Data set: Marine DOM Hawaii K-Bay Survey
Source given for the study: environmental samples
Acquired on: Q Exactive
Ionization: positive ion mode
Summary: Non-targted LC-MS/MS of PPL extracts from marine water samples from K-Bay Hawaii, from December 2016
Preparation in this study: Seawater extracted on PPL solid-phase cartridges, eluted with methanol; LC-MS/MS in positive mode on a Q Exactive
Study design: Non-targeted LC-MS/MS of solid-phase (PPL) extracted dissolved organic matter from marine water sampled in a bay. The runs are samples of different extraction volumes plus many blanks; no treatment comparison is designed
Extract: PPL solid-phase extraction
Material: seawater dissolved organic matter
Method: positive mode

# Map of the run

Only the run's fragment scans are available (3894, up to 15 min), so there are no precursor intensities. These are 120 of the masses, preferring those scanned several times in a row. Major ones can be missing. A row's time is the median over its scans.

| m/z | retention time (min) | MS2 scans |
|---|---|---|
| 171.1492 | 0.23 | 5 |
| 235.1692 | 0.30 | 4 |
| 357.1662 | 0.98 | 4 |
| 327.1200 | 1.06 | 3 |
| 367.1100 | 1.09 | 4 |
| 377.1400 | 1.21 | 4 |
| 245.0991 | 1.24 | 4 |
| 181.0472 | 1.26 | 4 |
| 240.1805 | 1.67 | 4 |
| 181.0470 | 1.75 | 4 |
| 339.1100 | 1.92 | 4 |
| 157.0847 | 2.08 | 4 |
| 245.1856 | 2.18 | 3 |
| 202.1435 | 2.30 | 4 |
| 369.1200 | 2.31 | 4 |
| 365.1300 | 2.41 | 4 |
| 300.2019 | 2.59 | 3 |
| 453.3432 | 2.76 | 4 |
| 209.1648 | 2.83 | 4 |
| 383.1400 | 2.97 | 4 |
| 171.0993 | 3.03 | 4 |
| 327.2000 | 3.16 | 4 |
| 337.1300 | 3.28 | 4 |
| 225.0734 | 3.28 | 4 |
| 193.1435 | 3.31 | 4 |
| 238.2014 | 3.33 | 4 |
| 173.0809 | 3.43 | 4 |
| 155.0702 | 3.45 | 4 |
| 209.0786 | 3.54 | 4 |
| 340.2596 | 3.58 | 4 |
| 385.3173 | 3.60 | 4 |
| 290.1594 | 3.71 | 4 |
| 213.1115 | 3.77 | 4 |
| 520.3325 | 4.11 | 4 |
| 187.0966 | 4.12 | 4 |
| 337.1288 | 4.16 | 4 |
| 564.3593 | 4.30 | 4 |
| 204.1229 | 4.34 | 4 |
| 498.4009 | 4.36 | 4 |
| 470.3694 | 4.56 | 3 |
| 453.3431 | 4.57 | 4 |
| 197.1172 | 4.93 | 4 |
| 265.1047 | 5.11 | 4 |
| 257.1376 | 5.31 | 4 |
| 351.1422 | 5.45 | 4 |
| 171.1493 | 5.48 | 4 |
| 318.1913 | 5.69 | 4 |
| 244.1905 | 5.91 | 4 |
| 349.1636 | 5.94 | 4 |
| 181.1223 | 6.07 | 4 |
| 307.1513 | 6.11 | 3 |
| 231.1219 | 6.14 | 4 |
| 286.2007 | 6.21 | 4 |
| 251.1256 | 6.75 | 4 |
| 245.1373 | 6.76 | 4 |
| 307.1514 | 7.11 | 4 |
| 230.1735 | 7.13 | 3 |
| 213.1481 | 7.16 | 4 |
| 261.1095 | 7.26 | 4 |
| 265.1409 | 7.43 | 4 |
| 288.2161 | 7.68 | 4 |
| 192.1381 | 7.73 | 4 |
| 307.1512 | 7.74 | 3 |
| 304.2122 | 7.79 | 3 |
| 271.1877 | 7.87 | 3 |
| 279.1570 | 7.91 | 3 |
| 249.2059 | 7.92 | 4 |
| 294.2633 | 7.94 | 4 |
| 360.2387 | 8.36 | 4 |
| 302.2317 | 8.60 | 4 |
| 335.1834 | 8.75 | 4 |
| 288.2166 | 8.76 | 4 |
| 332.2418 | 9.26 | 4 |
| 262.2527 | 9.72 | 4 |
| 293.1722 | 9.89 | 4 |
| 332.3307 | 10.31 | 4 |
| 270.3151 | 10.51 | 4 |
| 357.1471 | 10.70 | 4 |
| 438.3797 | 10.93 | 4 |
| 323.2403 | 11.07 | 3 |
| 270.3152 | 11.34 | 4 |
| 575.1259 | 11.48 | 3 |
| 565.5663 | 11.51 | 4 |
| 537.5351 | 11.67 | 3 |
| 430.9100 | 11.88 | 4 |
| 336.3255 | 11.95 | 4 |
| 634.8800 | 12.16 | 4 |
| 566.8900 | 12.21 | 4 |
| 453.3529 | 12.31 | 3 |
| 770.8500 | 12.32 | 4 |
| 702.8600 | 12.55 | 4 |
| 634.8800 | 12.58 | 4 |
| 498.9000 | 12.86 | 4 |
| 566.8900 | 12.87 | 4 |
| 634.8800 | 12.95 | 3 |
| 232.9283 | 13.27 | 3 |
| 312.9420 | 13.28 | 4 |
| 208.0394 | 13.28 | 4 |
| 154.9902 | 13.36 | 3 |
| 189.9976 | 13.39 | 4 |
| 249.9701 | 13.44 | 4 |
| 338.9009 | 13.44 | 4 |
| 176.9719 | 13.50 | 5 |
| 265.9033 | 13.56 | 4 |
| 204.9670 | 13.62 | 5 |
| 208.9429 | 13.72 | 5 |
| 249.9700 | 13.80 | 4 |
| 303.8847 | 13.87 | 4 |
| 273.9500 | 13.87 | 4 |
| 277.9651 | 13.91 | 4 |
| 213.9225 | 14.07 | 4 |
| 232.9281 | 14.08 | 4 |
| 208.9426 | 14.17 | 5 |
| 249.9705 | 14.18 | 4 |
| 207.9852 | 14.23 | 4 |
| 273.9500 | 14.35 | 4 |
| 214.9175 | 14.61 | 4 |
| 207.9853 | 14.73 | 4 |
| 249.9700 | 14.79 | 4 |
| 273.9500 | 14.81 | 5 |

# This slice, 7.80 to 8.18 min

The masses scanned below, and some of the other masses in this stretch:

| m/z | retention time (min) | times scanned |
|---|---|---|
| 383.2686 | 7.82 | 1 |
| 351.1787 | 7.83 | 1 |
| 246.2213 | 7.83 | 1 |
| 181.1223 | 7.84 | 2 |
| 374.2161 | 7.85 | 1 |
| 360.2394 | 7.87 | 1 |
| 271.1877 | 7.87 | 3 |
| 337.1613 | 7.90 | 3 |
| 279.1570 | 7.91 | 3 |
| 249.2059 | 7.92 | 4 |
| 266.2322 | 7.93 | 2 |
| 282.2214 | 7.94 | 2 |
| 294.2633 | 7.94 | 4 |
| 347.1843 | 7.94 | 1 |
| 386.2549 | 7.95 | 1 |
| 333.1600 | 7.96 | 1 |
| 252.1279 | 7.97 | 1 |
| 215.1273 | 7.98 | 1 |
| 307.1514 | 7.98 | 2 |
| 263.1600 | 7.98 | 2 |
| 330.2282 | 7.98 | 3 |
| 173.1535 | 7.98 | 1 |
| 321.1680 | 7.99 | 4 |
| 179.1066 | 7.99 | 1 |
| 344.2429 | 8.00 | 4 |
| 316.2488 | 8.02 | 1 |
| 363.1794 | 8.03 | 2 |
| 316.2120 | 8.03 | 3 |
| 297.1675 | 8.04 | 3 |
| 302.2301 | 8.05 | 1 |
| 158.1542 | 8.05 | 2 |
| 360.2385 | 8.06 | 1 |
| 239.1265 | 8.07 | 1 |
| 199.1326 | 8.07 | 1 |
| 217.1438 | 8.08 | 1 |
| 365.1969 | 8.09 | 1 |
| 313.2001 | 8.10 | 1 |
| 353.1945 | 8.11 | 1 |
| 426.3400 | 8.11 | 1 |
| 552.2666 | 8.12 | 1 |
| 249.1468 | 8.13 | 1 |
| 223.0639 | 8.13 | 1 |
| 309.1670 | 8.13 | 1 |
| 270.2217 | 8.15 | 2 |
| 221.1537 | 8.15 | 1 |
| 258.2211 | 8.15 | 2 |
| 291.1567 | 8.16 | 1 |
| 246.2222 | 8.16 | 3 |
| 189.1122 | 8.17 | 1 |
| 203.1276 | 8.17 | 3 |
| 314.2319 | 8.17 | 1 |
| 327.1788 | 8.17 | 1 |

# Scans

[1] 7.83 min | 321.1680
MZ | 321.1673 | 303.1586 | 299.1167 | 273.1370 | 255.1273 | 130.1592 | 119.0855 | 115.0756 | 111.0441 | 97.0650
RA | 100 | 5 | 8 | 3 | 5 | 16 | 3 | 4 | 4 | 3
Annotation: Precursor loses H2O to 303.1586. Low-mass fragments fit 130.1592 C8H20N+, 119.0855 C9H11+, 115.0756 C6H11O2+, 97.0650 C6H9O+.

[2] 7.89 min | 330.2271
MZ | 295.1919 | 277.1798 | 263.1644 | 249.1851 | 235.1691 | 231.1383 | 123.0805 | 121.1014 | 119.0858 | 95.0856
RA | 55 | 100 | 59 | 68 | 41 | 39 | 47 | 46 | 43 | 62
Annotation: C17H32NO5+; most likely C17H28O5 as [M+NH4]+. No structure assigned.
Annotated peaks: 95.0856 = C7H11+; 119.0858 = C9H11+; 121.1014 = C9H13+; 123.0805 = C8H11O+; 231.1383 = C15H19O2+; 235.1691 = C15H23O2+; 249.1851 = C16H25O2+; 263.1644 = C16H23O3+; 277.1798 = C17H25O3+ (2 H2O + NH3 lost); 295.1919 = C17H27O4+ (H2O + NH3 lost)

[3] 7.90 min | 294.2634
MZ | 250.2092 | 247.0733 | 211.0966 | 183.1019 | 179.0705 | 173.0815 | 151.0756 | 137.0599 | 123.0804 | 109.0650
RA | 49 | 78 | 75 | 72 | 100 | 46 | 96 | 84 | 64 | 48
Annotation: Composition C15H36NO4+; not identified further. This scan alone may not settle the call.

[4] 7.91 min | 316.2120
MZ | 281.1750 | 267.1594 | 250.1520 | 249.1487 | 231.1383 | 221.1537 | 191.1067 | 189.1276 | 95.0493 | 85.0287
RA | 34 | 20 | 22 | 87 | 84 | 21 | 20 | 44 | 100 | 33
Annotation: C16H30NO5+; most likely C16H26O5 as [M+NH4]+. No structure assigned.
Annotated peaks: 85.0287 = C4H5O2+; 95.0493 = C6H7O+; 189.1276 = C13H17O+; 221.1537 = C14H21O2+; 231.1383 = C15H19O2+; 249.1487 = C15H21O3+; 267.1594 = C15H23O4+; 281.1750 = C16H25O4+ (H2O + NH3 lost)

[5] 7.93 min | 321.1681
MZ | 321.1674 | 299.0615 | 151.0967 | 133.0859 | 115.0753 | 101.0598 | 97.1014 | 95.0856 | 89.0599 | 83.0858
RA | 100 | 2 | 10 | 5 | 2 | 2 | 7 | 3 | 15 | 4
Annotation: Tentative formulas, best first: C18H25O5+, score 0.82. Top candidate: [M+H]+ of C18H24O5. Assuming C18H25O5+: fragments: 151.0967 C6H15O4+, 115.0753 C6H11O2+, 101.0598 C5H9O2+, 97.1014 C7H13+, 95.0856 C7H11+, 83.0858 C6H11+.

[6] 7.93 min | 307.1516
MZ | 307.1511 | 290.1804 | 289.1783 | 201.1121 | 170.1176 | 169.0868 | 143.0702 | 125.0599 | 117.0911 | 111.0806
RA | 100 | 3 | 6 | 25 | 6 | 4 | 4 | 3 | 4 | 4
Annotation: C15H24NaO5+; most likely C15H24O5 as [M+Na]+. No structure assigned.
Annotated peaks: 111.0806 = C7H11O+; 117.0911 = C6H13O2+; 125.0599 = C7H9O2+; 143.0702 = C7H11O3+; 169.0868 = C9H13O3+; 201.1121 = C10H17O4+; 307.1511 = C15H24NaO5+ precursor

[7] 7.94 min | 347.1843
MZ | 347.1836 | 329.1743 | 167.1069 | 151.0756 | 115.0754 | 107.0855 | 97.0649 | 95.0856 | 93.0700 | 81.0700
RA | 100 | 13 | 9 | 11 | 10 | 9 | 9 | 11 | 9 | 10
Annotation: Composition C20H27O5+; not identified further.
Annotated peaks: 81.0700 = C6H9+; 93.0700 = C7H9+; 95.0856 = C7H11+; 97.0649 = C6H9O+; 107.0855 = C8H11+; 115.0754 = C6H11O2+; 151.0756 = C9H11O2+; 167.1069 = C10H15O2+; 329.1743 = C20H25O4+ (H2O lost); 347.1836 = C20H27O5+ precursor

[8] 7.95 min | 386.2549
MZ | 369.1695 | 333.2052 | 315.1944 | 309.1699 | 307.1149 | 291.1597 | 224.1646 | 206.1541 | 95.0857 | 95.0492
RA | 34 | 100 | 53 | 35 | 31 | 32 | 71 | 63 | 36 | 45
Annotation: Tentative composition C20H36NO6+.
Annotated peaks: 95.0492 = C6H7O+; 95.0857 = C7H11+; 206.1541 = C13H20NO+; 224.1646 = C13H22NO2+; 291.1597 = C17H23O4+; 309.1699 = C17H25O5+; 315.1944 = C20H27O3+; 333.2052 = C20H29O4+ (2 H2O + NH3 lost)

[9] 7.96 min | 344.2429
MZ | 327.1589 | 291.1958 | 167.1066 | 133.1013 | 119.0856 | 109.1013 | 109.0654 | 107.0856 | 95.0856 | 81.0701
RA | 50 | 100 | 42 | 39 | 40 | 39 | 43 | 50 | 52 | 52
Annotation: Tentative formulas, best first: C18H34NO5+, score 0.53. Assuming C18H34NO5+: assigned product ions: 291.1958 C18H27O3+, 167.1066 C10H15O2+, 133.1013 C10H13+, 119.0856 C9H11+, 109.1013 C8H13+, 109.0654 C7H9O+, 107.0856 C8H11+, 95.0856 C7H11+, 81.0701 C6H9+.

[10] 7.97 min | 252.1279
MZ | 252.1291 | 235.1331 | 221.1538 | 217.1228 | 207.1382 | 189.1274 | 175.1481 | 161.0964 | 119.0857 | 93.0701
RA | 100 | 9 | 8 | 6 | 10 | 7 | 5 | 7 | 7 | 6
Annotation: Low-mass fragments fit 119.0857 C9H11+, 93.0701 C7H9+.

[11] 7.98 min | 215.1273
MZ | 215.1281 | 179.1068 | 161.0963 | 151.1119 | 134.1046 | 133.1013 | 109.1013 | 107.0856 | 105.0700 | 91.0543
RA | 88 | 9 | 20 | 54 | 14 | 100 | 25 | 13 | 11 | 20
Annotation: Composition C11H19O4+; not identified further.
Annotated peaks: 91.0543 = C7H7+; 105.0700 = C8H9+; 107.0856 = C8H11+; 109.1013 = C8H13+; 133.1013 = C10H13+; 151.1119 = C10H15O+ (CH2O2 + H2O lost); 161.0963 = C11H13O+ (3 H2O lost); 179.1068 = C11H15O2+ (2 H2O lost); 215.1281 = C11H19O4+ precursor

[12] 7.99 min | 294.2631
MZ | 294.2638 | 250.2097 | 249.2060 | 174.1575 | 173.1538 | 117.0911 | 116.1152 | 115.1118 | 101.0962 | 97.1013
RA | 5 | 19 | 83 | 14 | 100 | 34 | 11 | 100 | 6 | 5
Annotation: C15H36NO4+; most likely C15H32O4 as [M+NH4]+. No structure assigned.
Structure candidates for C15H32O4 [M+NH4]+, most likely first: 1-[2-[2-(2-ethoxypropoxy)propoxy]propoxy]butane, CCCCOCC(C)OCC(C)OCC(C)OCC 0.11; other 0.89
Annotated peaks: 97.1013 = C7H13+; 101.0962 = C6H13O+; 115.1118 = C7H15O+; 117.0911 = C6H13O2+; 249.2060 = C13H29O4+ (C2H7N lost); 294.2638 = C15H36NO4+ precursor

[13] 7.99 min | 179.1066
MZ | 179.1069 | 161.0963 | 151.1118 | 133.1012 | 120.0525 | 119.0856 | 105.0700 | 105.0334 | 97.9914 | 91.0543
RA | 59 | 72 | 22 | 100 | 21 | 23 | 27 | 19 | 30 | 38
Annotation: Composition C11H15O2+; not identified further.
Annotated peaks: 91.0543 = C7H7+ (C4H8O2 lost); 105.0334 = C7H5O+ (C4H10O lost); 105.0700 = C8H9+ (C3H6O2 lost); 119.0856 = C9H11+ (C2H4O2 lost); 133.1012 = C10H13+ (CH2O2 lost); 151.1118 = C10H15O+ (CO lost); 161.0963 = C11H13O+ (H2O lost); 179.1069 = C11H15O2+ precursor

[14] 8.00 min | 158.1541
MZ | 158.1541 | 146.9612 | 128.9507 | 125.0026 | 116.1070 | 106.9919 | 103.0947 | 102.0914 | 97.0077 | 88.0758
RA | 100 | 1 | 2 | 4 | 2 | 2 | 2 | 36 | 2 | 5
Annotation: C9H20NO+; most likely C9H19NO as [M+H]+. No structure assigned.
Annotated peaks: 88.0758 = C4H10NO+ (C5H10 lost); 102.0914 = C5H12NO+ (C4H8 lost); 116.1070 = C6H14NO+ (C3H6 lost); 158.1541 = C9H20NO+ precursor

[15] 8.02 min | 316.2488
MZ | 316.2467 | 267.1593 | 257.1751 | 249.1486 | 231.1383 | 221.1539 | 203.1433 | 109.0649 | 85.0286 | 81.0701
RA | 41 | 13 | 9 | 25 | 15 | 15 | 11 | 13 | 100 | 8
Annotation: Lipid: CAR 10:0 (C17H33NO4, [M+H]+).
Annotated peaks: 81.0701 = C6H9+; 85.0286 = C4H5O2+; 109.0649 = C7H9O+; 203.1433 = C14H19O+; 221.1539 = C14H21O2+; 257.1751 = C14H25O4+ (C3H9N lost); 316.2467 = C17H34NO4+ precursor

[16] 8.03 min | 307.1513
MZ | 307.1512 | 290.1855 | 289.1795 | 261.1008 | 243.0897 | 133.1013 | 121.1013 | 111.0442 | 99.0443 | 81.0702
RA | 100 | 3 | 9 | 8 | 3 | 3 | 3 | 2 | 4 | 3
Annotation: Tentative composition C15H24NaO5+.
Structure candidates for C15H24O5 [M+Na]+, most likely first: Dihydroartemisinin, CC1CCC2C(C)C(O)OC3OC4(C)CCC1C32OO4 0.06; CC1CCC2C(C)C(O)OC3OCC4(C)CC1C32OO4 0.04; other 0.90
Annotated peaks: 81.0702 = C6H9+; 99.0443 = C5H7O2+; 111.0442 = C6H7O2+; 121.1013 = C9H13+; 133.1013 = C10H13+; 307.1512 = C15H24NaO5+ precursor

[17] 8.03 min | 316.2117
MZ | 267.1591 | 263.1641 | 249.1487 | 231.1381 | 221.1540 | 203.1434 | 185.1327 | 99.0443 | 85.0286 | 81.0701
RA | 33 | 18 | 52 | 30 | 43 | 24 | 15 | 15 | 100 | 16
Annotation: Composition C16H30NO5+; not identified further.
Annotated peaks: 81.0701 = C6H9+; 85.0286 = C4H5O2+; 99.0443 = C5H7O2+; 185.1327 = C14H17+; 203.1434 = C14H19O+; 221.1540 = C14H21O2+; 231.1381 = C15H19O2+; 249.1487 = C15H21O3+; 263.1641 = C16H23O3+ (2 H2O + NH3 lost); 267.1591 = C15H23O4+

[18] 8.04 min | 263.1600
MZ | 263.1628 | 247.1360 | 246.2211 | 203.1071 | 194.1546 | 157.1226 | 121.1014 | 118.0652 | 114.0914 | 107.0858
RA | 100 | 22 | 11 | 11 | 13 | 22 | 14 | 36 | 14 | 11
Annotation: Tentative composition C14H24NaO3+. The call may need more than this one scan.
Annotated peaks: 107.0858 = C8H11+; 121.1014 = C9H13+; 157.1226 = C9H17O2+; 263.1628 = C14H24NaO3+ precursor

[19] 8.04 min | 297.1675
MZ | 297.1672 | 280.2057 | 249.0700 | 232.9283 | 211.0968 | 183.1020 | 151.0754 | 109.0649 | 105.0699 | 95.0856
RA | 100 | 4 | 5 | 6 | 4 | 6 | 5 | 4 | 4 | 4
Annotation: Tentative composition C14H26NaO5+. Another ion of the same compound would help confirm this.
Annotated peaks: 95.0856 = C7H11+; 105.0699 = C8H9+; 109.0649 = C7H9O+; 151.0754 = C9H11O2+; 183.1020 = C10H15O3+; 297.1672 = C14H26NaO5+ precursor

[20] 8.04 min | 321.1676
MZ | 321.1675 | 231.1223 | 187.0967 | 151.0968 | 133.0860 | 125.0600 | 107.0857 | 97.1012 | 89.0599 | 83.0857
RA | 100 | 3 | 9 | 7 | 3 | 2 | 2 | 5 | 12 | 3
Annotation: Tentative composition C16H26NaO5+.
Annotated peaks: 83.0857 = C6H11+; 89.0599 = C4H9O2+; 97.1012 = C7H13+; 107.0857 = C8H11+; 125.0600 = C7H9O2+; 133.0860 = C6H13O3+; 151.0968 = C6H15O4+; 187.0967 = C9H15O4+; 231.1223 = C11H19O5+ (C5H7Na lost); 321.1675 = C16H26NaO5+ precursor

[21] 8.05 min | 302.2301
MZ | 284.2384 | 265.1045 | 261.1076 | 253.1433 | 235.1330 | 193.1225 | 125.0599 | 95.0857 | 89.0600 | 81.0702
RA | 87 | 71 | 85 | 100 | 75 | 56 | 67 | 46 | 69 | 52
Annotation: Low-mass fragments fit 95.0857 C7H11+, 89.0600 C4H9O2+, 81.0702 C6H9+. Possible markers: 89.0600 (polyethylene glycol unit).

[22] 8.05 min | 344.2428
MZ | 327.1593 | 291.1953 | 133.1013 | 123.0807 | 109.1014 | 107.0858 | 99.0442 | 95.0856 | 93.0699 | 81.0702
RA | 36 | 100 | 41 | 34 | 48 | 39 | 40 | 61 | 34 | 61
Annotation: Tentative formulas, best first: C18H34NO5+, score 0.59. Assuming C18H34NO5+: fragment formulas: 291.1953 C18H27O3+, 133.1013 C10H13+, 123.0807 C8H11O+, 109.1014 C8H13+, 107.0858 C8H11+, 99.0442 C5H7O2+, 95.0856 C7H11+, 93.0699 C7H9+, 81.0702 C6H9+.

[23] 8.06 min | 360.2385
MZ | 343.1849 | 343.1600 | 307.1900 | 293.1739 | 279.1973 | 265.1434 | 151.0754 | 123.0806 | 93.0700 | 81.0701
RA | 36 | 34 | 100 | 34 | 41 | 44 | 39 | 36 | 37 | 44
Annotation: Tentative composition C18H34NO6+.
Annotated peaks: 81.0701 = C6H9+; 93.0700 = C7H9+; 123.0806 = C8H11O+; 151.0754 = C9H11O2+; 265.1434 = C15H21O4+; 279.1973 = C17H27O3+; 293.1739 = C17H25O4+; 307.1900 = C18H27O4+ (2 H2O + NH3 lost)

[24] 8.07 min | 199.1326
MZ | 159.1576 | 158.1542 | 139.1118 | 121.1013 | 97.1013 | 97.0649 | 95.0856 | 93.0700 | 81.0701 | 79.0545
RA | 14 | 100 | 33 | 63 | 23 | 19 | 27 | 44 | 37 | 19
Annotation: Composition C11H19O3+; not identified further.
Annotated peaks: 79.0545 = C6H7+; 81.0701 = C6H9+; 93.0700 = C7H9+; 95.0856 = C7H11+; 97.0649 = C6H9O+; 97.1013 = C7H13+; 121.1013 = C9H13+ (C2H6O3 lost); 139.1118 = C9H15O+ (C2H4O2 lost)

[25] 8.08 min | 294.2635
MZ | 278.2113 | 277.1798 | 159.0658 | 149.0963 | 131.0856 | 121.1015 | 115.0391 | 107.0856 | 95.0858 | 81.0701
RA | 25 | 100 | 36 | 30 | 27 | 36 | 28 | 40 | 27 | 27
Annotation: Tentative composition C15H36NO4+. This scan alone may not settle the call.

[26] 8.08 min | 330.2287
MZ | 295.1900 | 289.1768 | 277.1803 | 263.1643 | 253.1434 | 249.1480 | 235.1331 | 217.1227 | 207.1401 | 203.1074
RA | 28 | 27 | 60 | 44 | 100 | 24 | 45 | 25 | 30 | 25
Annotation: Tentative composition C17H32NO5+.
Annotated peaks: 217.1227 = C14H17O2+; 235.1331 = C14H19O3+; 249.1480 = C15H21O3+; 253.1434 = C14H21O4+; 263.1643 = C16H23O3+; 277.1803 = C17H25O3+ (2 H2O + NH3 lost); 295.1900 = C17H27O4+ (H2O + NH3 lost)

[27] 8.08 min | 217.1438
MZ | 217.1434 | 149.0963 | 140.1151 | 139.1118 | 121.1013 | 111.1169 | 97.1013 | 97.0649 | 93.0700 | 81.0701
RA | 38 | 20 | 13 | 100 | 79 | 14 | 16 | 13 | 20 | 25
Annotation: Level 2: 10-Methoxy-10-oxodecanoic acid | C11H20O4 | [M+H]+ | C(CCCCCCCC(=O)O)C(=O)OC Shorthand FA 10:1;O2 methyl ester.
Annotated peaks: 81.0701 = C6H9+; 93.0700 = C7H9+; 97.0649 = C6H9O+; 97.1013 = C7H13+; 111.1169 = C8H15+; 121.1013 = C9H13+; 139.1118 = C9H15O+ (C2H6O3 lost); 149.0963 = C10H13O+; 217.1434 = C11H21O4+ precursor

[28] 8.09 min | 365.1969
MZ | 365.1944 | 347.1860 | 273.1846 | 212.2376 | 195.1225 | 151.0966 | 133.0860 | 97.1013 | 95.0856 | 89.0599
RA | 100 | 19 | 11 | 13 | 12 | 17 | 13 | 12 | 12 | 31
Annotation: C20H29O6+; most likely C20H28O6 as [M+H]+. No structure assigned.
Annotated peaks: 89.0599 = C4H9O2+; 95.0856 = C7H11+; 97.1013 = C7H13+; 133.0860 = C6H13O3+; 151.0966 = C6H15O4+; 195.1225 = C8H19O5+; 273.1846 = C18H25O2+ (C2H4O4 lost); 347.1860 = C20H27O5+ (H2O lost); 365.1944 = C20H29O6+ precursor

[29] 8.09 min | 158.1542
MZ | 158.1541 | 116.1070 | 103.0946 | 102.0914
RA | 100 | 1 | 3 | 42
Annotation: C9H20NO+; most likely C9H19NO as [M+H]+. No structure assigned.
Structure candidates for C9H19NO [M+H]+, most likely first: N-(2-methylpropyl)pentanamide, CCCCC(=O)NCC(C)C 0.06; N,N-dibutylformamide, CCCCN(C=O)CCCC 0.03; 3-methyl-N-(2-methylpropyl)butanamide, CC(C)CNC(=O)CC(C)C 0.03; other 0.88
Annotated peaks: 102.0914 = C5H12NO+ (C4H8 lost); 158.1541 = C9H20NO+ precursor

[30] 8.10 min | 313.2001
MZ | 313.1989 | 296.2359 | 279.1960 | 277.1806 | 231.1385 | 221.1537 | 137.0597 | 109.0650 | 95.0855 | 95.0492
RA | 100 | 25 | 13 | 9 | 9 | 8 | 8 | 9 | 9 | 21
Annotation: Low-mass fragments fit 95.0855 C7H11+.

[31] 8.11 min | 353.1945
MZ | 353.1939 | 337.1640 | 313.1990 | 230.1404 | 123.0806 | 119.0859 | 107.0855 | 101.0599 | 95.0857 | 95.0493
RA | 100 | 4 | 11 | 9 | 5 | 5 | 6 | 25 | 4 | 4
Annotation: Tentative composition C19H29O6+. Another ion of the same compound would help confirm this.
Annotated peaks: 95.0493 = C6H7O+; 95.0857 = C7H11+; 101.0599 = C5H9O2+; 107.0855 = C8H11+; 119.0859 = C9H11+; 123.0806 = C8H11O+; 337.1640 = C18H25O6+ (CH4 lost); 353.1939 = C19H29O6+ precursor

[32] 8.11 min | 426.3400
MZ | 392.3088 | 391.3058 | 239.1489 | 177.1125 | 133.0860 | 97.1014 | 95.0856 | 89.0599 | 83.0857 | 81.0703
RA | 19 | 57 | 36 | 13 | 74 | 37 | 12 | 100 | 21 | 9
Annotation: C21H48NO7+; most likely C21H44O7 as [M+NH4]+. No structure assigned. Likely class: Organooxygen compounds.
Structure candidates for C21H44O7 [M+NH4]+, most likely first: CCCCCCCCCC(O)COCCOCCOCCOCCOCCO 0.14; OCCCCCCCCCCCOCCOCCOCCOCCOCCO (in silico) 0.09; other 0.77
Annotated peaks: 81.0703 = C6H9+; 83.0857 = C6H11+; 89.0599 = C4H9O2+; 95.0856 = C7H11+; 97.1014 = C7H13+; 133.0860 = C6H13O3+; 177.1125 = C8H17O4+; 239.1489 = C10H23O6+; 391.3058 = C21H43O6+ (H2O + NH3 lost)

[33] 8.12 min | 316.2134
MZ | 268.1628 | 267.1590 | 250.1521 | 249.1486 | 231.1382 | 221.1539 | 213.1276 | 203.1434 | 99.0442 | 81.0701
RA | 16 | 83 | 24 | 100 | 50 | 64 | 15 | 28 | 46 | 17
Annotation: C16H30NO5+; most likely C16H26O5 as [M+NH4]+. No structure assigned.
Annotated peaks: 81.0701 = C6H9+; 99.0442 = C5H7O2+; 203.1434 = C14H19O+; 213.1276 = C15H17O+; 221.1539 = C14H21O2+; 231.1382 = C15H19O2+; 249.1486 = C15H21O3+; 267.1590 = C15H23O4+

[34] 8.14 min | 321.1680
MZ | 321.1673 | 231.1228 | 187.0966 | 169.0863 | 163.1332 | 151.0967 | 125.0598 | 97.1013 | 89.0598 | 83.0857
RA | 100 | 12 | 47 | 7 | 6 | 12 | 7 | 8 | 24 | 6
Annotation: Tentative composition C16H26NaO5+.
Annotated peaks: 83.0857 = C6H11+; 89.0598 = C4H9O2+; 97.1013 = C7H13+; 125.0598 = C7H9O2+; 151.0967 = C6H15O4+; 163.1332 = C8H19O3+; 169.0863 = C9H13O3+; 187.0966 = C9H15O4+; 231.1228 = C11H19O5+ (C5H7Na lost); 321.1673 = C16H26NaO5+ precursor

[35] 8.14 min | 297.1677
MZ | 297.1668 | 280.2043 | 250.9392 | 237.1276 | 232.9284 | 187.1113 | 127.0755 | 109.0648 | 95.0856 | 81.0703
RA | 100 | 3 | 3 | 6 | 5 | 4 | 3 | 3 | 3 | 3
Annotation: Low-mass fragments fit 95.0856 C7H11+, 81.0703 C6H9+.

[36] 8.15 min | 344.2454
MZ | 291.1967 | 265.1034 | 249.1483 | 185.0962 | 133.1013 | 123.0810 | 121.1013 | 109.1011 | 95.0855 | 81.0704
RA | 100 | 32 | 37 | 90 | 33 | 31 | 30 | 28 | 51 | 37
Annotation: Low-mass fragments fit 133.1013 C10H13+, 123.0810 C8H11O+, 121.1013 C9H13+, 109.1011 C8H13+, 95.0855 C7H11+, 81.0704 C6H9+.

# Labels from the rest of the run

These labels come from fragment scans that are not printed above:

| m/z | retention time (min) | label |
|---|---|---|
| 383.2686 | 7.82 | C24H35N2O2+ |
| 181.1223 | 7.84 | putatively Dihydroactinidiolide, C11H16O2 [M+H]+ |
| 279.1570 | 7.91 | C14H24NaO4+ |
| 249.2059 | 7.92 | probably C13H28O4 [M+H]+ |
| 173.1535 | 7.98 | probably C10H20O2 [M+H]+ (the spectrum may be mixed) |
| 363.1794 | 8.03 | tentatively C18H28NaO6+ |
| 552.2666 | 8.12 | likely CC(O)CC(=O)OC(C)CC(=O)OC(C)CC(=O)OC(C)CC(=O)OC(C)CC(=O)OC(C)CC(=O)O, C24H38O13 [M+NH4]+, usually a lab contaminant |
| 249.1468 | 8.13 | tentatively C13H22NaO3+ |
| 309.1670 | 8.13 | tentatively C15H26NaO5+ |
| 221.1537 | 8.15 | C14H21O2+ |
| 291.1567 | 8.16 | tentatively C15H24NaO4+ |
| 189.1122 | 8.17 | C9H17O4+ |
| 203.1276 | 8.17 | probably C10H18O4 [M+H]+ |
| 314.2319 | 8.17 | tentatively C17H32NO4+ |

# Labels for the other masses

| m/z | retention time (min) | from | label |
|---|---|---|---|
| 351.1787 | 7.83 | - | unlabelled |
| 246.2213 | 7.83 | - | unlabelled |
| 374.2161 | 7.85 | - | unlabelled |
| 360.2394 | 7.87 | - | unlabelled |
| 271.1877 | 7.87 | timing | probably [M+Na]+ of the molecule that gives 249.2059 (C13H28O4) |
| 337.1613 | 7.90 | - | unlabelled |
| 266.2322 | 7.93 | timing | probably [M+NH4]+ of the molecule that gives 249.2059 (C13H28O4) |
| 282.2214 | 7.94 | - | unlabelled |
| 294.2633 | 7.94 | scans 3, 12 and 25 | probably C15H32O4 [M+NH4]+ |
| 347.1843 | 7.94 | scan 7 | C20H27O5+ |
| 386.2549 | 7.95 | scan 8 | tentatively C20H36NO6+ |
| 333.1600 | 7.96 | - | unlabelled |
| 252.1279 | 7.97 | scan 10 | unlabelled |
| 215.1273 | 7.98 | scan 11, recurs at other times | C11H19O4+ (perhaps background, or a peak's tail) |
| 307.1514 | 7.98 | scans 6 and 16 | probably C15H24O5 [M+Na]+ |
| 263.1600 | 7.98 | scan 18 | tentatively C14H24NaO3+ |
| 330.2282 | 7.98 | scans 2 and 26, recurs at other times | probably C17H28O5 [M+NH4]+ (perhaps background, or a peak's tail) |
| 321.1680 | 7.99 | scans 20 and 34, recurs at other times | tentatively C16H26NaO5+ (perhaps background, or a peak's tail) |
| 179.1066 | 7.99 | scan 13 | C11H15O2+ |
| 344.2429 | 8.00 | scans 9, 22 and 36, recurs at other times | unlabelled (perhaps background, or a peak's tail) |
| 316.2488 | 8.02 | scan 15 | CAR 10:0, C17H33NO4 [M+H]+ |
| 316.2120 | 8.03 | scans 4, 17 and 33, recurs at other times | probably C16H26O5 [M+NH4]+ (perhaps background, or a peak's tail) |
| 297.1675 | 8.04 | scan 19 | tentatively C14H26NaO5+ |
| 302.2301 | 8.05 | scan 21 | unlabelled |
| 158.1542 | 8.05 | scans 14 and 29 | probably C9H19NO [M+H]+ |
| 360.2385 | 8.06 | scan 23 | tentatively C18H34NO6+ |
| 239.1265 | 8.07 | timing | probably [M+Na]+ of the molecule that gives 217.1438 (putatively 10-Methoxy-10-oxodecanoic acid), usually a lab contaminant |
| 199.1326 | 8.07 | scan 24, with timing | probably [M+H-H2O]+ of the molecule that gives 217.1438 (putatively 10-Methoxy-10-oxodecanoic acid), usually a lab contaminant |
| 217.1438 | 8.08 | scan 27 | putatively 10-Methoxy-10-oxodecanoic acid, C11H20O4 [M+H]+, usually a lab contaminant |
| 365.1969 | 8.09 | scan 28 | probably C20H28O6 [M+H]+ |
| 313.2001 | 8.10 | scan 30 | unlabelled |
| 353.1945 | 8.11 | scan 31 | tentatively C19H29O6+ |
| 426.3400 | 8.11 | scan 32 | probably C21H44O7 [M+NH4]+ |
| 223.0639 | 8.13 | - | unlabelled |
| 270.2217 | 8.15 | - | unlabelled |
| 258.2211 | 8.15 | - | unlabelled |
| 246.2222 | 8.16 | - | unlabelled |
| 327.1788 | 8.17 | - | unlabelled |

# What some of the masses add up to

- At 7.92 min, 3 masses probably come from one molecule, C13H28O4: 249.2059 [M+H]+, 271.1877 [M+Na]+ and 266.2322 [M+NH4]+.
- At 8.08 min, 3 masses probably come from one molecule, putatively 10-Methoxy-10-oxodecanoic acid (C11H20O4), usually a lab contaminant: 217.1438 [M+H]+, 239.1265 [M+Na]+ and 199.1326 [M+H-H2O]+.